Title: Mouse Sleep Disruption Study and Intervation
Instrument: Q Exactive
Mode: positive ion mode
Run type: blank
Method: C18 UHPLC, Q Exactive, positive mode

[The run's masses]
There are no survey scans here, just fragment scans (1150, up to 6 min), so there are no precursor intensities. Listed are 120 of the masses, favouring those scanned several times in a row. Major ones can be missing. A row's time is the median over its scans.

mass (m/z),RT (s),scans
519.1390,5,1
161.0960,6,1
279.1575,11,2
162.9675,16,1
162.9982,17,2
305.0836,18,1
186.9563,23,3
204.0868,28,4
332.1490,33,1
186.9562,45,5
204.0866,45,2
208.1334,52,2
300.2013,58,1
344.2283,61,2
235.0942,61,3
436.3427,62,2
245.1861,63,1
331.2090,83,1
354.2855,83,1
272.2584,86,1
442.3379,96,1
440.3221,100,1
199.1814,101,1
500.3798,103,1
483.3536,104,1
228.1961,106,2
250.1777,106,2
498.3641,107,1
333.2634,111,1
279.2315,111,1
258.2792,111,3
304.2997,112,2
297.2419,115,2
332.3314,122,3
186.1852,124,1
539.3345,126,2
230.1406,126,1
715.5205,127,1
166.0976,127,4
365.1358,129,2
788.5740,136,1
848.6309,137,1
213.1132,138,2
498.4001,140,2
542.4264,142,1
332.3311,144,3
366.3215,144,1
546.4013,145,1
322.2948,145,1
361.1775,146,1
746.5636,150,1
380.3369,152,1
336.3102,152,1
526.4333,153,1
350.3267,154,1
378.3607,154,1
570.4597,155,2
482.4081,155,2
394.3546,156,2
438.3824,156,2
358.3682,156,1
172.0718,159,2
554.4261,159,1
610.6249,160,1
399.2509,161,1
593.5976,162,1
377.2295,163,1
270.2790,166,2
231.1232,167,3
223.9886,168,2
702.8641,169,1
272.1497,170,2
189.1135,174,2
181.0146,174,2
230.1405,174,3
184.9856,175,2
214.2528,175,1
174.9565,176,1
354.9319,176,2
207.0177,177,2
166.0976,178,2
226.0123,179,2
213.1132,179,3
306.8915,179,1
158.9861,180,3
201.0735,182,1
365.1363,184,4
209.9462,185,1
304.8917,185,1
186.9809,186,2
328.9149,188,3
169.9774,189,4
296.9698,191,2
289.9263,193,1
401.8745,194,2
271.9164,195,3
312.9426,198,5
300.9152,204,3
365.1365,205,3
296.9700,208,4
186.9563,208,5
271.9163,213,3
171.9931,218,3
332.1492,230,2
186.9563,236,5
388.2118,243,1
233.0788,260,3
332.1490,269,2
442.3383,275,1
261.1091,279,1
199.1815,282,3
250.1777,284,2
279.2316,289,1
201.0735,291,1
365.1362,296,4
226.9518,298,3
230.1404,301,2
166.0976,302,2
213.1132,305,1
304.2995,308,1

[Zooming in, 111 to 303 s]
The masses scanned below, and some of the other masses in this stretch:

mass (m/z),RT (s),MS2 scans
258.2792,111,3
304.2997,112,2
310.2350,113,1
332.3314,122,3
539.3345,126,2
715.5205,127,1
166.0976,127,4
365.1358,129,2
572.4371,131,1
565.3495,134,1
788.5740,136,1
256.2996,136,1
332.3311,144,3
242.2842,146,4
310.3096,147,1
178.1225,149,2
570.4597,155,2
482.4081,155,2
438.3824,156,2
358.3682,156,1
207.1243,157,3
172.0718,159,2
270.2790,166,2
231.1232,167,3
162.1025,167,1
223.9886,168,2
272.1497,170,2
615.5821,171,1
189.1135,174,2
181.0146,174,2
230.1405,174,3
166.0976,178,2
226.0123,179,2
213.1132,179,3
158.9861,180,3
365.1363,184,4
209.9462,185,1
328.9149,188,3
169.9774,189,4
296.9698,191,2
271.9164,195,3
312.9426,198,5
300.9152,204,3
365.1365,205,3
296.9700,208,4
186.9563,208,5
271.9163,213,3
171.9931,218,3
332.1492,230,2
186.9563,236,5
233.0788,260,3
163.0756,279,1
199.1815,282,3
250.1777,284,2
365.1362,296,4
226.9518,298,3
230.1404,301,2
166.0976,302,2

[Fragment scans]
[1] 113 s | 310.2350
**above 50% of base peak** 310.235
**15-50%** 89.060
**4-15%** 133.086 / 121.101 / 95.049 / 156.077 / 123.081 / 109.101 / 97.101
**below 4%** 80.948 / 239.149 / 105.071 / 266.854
Low-mass fragments fit 133.086 C6H13O3+, 109.101 C8H13+, 105.071 C8H9+, 97.101 C7H13+, 89.060 C4H9O2+. Possible markers: 133.086 (polyethylene glycol unit), 89.060 (polyethylene glycol unit).

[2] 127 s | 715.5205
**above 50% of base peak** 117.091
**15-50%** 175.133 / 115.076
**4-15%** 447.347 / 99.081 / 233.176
[M+H]+ of C36H74O13; best candidate, uncertain: PPG (12), CC(O)COC(C)COC(C)COC(C)COC(C)COC(C)COC(C)COC(C)COC(C)COC(C)COC(C)COC(C)CO. Confidence 0.68. Class: Organooxygen compounds.
Structure candidates for C36H74O13 [M+H]+, most likely first: PPG (12), CC(O)COC(C)COC(C)COC(C)COC(C)COC(C)COC(C)COC(C)COC(C)COC(C)COC(C)COC(C)CO: 68%; something else: 32%
Peak assignments: 233.176 C12H25O4+; 175.133 C9H19O3+; 117.091 C6H13O2+; 115.076 C6H11O2+; 99.081 C6H11O+

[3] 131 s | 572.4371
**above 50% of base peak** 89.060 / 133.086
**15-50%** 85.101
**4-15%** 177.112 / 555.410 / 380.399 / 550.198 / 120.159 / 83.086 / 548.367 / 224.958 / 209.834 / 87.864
[M+NH4]+ of C28H58O10; a weak lead is CCCCCCCCCCOCCOCCOCCOCCOCCOCCOCCOCCOCCO or something close to it. Confidence 0.52. Class: Organooxygen compounds.
Structure candidates for C28H58O10 [M+NH4]+, most likely first: CCCCCCCCCCOCCOCCOCCOCCOCCOCCOCCOCCOCCO: 31%; CC(C)CCCCCCCOCCOCCOCCOCCOCCOCCOCCOCCOCCO: 4%; something else: 65%
Peak assignments: 555.410 C28H59O10+; 177.112 C8H17O4+; 133.086 C6H13O3+; 89.060 C4H9O2+; 85.101 C6H13+; 83.086 C6H11+

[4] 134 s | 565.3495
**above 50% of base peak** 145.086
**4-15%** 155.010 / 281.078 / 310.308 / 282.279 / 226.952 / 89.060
Tentative composition C28H54O9P+.
Peak assignments: 281.078 C10H18O7P+; 155.010 C3H8O5P+; 145.086 C7H13O3+; 89.060 C4H9O2+

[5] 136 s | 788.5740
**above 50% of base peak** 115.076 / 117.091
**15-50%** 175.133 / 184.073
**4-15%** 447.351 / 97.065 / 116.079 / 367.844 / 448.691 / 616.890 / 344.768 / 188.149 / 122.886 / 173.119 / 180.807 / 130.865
Tentative composition C39H82NO14+. Confidence 0.65.
Structure candidates for C39H78O14 [M+NH4]+, most likely first: CC(O)COC(C)COC(C)COC(C)COC(C)COC(C)COC(C)COC(C)COC(C)COC(C)COC(C)COC(C)COCC1CO1 (in silico): 16%; something else: 84%
Peak assignments: 175.133 C9H19O3+; 117.091 C6H13O2+; 115.076 C6H11O2+; 97.065 C6H9O+

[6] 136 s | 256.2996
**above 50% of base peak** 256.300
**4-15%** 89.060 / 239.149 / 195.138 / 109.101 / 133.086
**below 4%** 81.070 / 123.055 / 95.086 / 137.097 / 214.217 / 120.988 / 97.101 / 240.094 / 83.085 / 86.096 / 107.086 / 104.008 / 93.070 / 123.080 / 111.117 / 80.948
Low-mass fragments fit 86.096 C5H12N+. Possible markers: 86.096 (leucine or isoleucine immonium).

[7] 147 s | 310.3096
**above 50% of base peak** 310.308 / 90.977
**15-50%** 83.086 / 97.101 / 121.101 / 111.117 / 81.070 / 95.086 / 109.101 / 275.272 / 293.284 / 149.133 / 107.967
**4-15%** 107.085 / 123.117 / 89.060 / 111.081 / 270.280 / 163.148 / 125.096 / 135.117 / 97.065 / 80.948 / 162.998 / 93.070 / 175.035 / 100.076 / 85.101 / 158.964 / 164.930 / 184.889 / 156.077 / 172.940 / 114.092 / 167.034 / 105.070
Losses from the precursor: NH3 to 293.284, H2O + NH3 to 275.272. Low-mass fragments fit 123.117 C9H15+, 111.117 C8H15+, 109.101 C8H13+, 107.085 C8H11+, 105.070 C8H9+, 97.101 C7H13+, 95.086 C7H11+, 93.070 C7H9+, 89.060 C4H9O2+, 85.101 C6H13+, 83.086 C6H11+, 81.070 C6H9+. Possible markers: 89.060 (polyethylene glycol unit).

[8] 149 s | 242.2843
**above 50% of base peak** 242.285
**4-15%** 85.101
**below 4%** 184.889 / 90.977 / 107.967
Composition C16H36N+; not identified further. Confidence 1.00.
Peak assignments: 242.285 C16H36N+ precursor; 85.101 C6H13+

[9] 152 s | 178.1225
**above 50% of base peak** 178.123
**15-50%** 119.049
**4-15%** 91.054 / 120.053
Composition C11H16NO+; not identified further. Confidence 1.00.
Peak assignments: 178.123 C11H16NO+ precursor; 119.049 C8H7O+; 91.054 C7H7+

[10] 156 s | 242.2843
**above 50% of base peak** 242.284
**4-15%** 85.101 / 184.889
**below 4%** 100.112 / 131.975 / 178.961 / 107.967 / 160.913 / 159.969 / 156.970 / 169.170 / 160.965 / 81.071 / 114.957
Composition C16H36N+; not identified further. Confidence 0.96.
Peak assignments: 242.284 C16H36N+ precursor; 100.112 C6H14N+; 85.101 C6H13+

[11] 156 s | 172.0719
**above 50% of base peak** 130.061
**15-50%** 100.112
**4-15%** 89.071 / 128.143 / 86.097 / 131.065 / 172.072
C6H10N3O3+; most likely C6H9N3O3 as [M+H]+. No structure assigned. Confidence 0.92.
Structure candidates for C6H9N3O3 [M+H]+, most likely first: 1-[2-(nitromethylidene)imidazolidin-1-yl]ethanone, CC(=O)N1CCNC1=C[N+](=O)[O-]: 11%; something else: 89%
Peak assignments: 172.072 C6H10N3O3+ precursor; 130.061 C4H8N3O2+; 89.071 C3H9N2O+

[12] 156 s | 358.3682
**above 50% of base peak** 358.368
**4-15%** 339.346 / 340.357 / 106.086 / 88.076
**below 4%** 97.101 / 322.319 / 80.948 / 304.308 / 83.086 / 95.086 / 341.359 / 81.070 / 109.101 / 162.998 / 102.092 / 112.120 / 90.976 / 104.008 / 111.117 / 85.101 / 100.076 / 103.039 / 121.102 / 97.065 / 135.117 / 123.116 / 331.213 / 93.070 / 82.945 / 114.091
Tentative composition C22H48NO2+. Confidence 0.86.
Structure candidates, most likely first: behenic-acid, CCCCCCCCCCCCCCCCCCCCCC(=O)O as [M+NH4]+: 26%; 2-(dimethylamino)-3,7,11,15-tetramethylhexadecane-1,3-diol, CC(C)CCCC(C)CCCC(C)CCCC(C)(O)C(CO)N(C)C as [M+H]+: 5%; something else: 69%
Peak assignments: 358.368 C22H48NO2+ precursor; 340.357 C22H46NO+; 135.117 C10H15+; 123.116 C9H15+; 121.102 C9H13+; 114.091 C6H12NO+; 111.117 C8H15+; 109.101 C8H13+; 106.086 C4H12NO2+; 102.092 C5H12NO+; 100.076 C5H10NO+; 97.101 C7H13+; 97.065 C6H9O+; 95.086 C7H11+; 93.070 C7H9+; 88.076 C4H10NO+; 85.101 C6H13+; 83.086 C6H11+; 81.070 C6H9+

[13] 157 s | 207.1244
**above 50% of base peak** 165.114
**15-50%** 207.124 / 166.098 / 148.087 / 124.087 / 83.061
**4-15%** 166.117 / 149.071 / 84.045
Composition C10H15N4O+; not identified further. Confidence 0.95.
Peak assignments: 207.124 C10H15N4O+ precursor; 166.098 C8H12N3O+; 165.114 C8H13N4+; 149.071 C8H9N2O+; 148.087 C8H10N3+; 124.087 C6H10N3+; 84.045 C4H6NO+; 83.061 C4H7N2+

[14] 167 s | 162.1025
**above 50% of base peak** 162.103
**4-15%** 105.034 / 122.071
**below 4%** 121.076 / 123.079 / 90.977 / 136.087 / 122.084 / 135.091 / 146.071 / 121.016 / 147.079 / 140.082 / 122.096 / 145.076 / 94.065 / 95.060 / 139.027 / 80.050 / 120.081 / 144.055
Composition C9H12N3+; not identified further. Confidence 0.96.
Peak assignments: 162.103 C9H12N3+ precursor; 147.079 C8H9N3+•; 146.071 C8H8N3+; 145.076 C9H9N2+; 136.087 C7H10N3+; 135.091 C8H11N2+; 123.079 C6H9N3+•; 122.096 C8H12N+; 122.084 C7H10N2+•; 122.071 C6H8N3+; 121.076 C7H9N2+; 120.081 C8H10N+; 95.060 C5H7N2+; 94.065 C6H8N+; 80.050 C5H6N+

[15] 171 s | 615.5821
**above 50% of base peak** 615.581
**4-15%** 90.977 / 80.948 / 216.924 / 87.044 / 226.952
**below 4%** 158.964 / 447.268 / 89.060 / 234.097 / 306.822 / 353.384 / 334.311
Likely inorganic or metal-containing ion. Confidence 0.80.

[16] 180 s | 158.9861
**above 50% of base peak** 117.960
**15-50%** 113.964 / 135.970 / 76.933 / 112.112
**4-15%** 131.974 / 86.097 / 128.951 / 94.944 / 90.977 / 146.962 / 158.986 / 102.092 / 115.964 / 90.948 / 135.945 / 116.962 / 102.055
Probably not a sample metabolite as such: chromium adduct ion, CrC2H7N2O3+. Confidence 0.63.

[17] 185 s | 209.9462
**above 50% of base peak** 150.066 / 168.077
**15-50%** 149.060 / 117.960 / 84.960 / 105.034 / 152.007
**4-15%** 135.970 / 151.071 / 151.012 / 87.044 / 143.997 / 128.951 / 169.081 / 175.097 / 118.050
Unknown.

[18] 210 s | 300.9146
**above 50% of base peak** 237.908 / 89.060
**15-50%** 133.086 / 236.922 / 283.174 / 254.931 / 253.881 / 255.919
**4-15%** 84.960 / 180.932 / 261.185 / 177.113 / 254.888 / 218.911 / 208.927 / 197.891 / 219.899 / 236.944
Likely inorganic or metal-containing ion. Confidence 0.80.

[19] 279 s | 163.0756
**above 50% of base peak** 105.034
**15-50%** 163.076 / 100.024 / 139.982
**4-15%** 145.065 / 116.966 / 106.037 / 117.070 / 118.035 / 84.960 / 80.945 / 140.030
Composition C10H11O2+; not identified further. This scan alone may not settle the call. Confidence 0.92.
Structure candidates, most likely first: 3-hydroxypropyl benzoate, O=C(OCCCO)c1ccccc1 as [M+H-H2O]+: 4%; Benzoylacetone, CC(=O)CC(=O)c1ccccc1 as [M+H]+: 4%; Allyl benzoate, C=CCOC(=O)c1ccccc1 as [M+H]+: 3%; something else: 89%
Peak assignments: 163.076 C10H11O2+ precursor; 145.065 C10H9O+; 117.070 C9H9+; 105.034 C7H5O+

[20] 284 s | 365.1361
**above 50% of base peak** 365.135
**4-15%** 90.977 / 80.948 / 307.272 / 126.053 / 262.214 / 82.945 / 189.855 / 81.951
Composition C20H22NaO5+; not identified further. Another ion of the same compound would help confirm this.

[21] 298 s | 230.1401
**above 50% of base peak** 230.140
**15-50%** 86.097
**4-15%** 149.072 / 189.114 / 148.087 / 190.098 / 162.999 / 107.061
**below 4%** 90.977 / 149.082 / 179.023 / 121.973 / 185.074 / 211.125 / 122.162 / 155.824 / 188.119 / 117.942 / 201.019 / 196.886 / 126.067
Tentative composition C12H16N5+. Confidence 0.79. Class: Diazines. This scan alone may not settle the call.
Peak assignments: 230.140 C12H16N5+ precursor; 189.114 C10H13N4+; 188.119 C11H14N3+; 149.082 C7H9N4+; 148.087 C8H10N3+; 107.061 C6H7N2+; 86.097 C5H12N+

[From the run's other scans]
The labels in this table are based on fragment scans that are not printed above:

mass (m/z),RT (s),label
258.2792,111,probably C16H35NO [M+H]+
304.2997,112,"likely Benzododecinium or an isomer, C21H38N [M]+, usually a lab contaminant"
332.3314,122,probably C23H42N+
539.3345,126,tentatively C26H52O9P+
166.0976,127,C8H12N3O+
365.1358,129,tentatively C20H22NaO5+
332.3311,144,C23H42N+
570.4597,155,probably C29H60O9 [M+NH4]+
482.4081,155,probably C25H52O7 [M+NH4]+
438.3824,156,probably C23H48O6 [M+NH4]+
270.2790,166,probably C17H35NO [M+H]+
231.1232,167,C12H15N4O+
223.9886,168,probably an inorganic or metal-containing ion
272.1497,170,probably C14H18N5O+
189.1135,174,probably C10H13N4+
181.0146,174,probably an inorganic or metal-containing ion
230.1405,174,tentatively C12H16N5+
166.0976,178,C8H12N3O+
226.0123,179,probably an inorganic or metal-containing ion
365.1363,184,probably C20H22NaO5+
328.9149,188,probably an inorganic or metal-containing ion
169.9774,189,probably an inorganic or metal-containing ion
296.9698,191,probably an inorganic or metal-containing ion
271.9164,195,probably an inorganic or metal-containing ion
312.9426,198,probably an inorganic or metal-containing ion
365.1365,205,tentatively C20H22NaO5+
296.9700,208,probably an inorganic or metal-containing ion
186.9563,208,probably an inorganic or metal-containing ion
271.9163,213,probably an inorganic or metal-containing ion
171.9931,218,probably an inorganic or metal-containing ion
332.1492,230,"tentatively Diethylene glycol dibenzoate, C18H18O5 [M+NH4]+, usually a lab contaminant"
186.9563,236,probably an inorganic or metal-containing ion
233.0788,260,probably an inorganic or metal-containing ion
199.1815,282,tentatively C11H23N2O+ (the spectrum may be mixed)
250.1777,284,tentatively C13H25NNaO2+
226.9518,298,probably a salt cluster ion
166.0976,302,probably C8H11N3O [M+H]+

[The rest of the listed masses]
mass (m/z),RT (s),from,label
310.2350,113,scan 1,unknown
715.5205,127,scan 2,"tentatively PPG (12), C36H74O13 [M+H]+, usually a lab contaminant"
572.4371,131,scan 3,"tentatively CCCCCCCCCCOCCOCCOCCOCCOCCOCCOCCOCCOCCO or an isomer, C28H58O10 [M+NH4]+, usually a lab contaminant"
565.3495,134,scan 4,tentatively C28H54O9P+
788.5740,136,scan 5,tentatively C39H82NO14+
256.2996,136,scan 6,unknown
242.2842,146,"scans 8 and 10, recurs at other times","C16H36N+ (perhaps background, or a peak's tail)"
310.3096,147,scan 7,unknown
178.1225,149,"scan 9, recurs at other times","C11H16NO+ (perhaps background, or a peak's tail)"
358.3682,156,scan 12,tentatively C22H48NO2+
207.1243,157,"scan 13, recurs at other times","C10H15N4O+ (perhaps background, or a peak's tail)"
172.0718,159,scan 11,probably C6H9N3O3 [M+H]+
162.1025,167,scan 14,C9H12N3+
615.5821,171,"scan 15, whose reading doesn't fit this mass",unknown
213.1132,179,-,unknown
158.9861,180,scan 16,probably a chromium adduct ion
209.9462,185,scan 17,unknown
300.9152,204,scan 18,probably an inorganic or metal-containing ion
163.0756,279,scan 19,probably C10H11O2+
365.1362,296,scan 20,probably C20H22NaO5+
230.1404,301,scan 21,tentatively C12H16N5+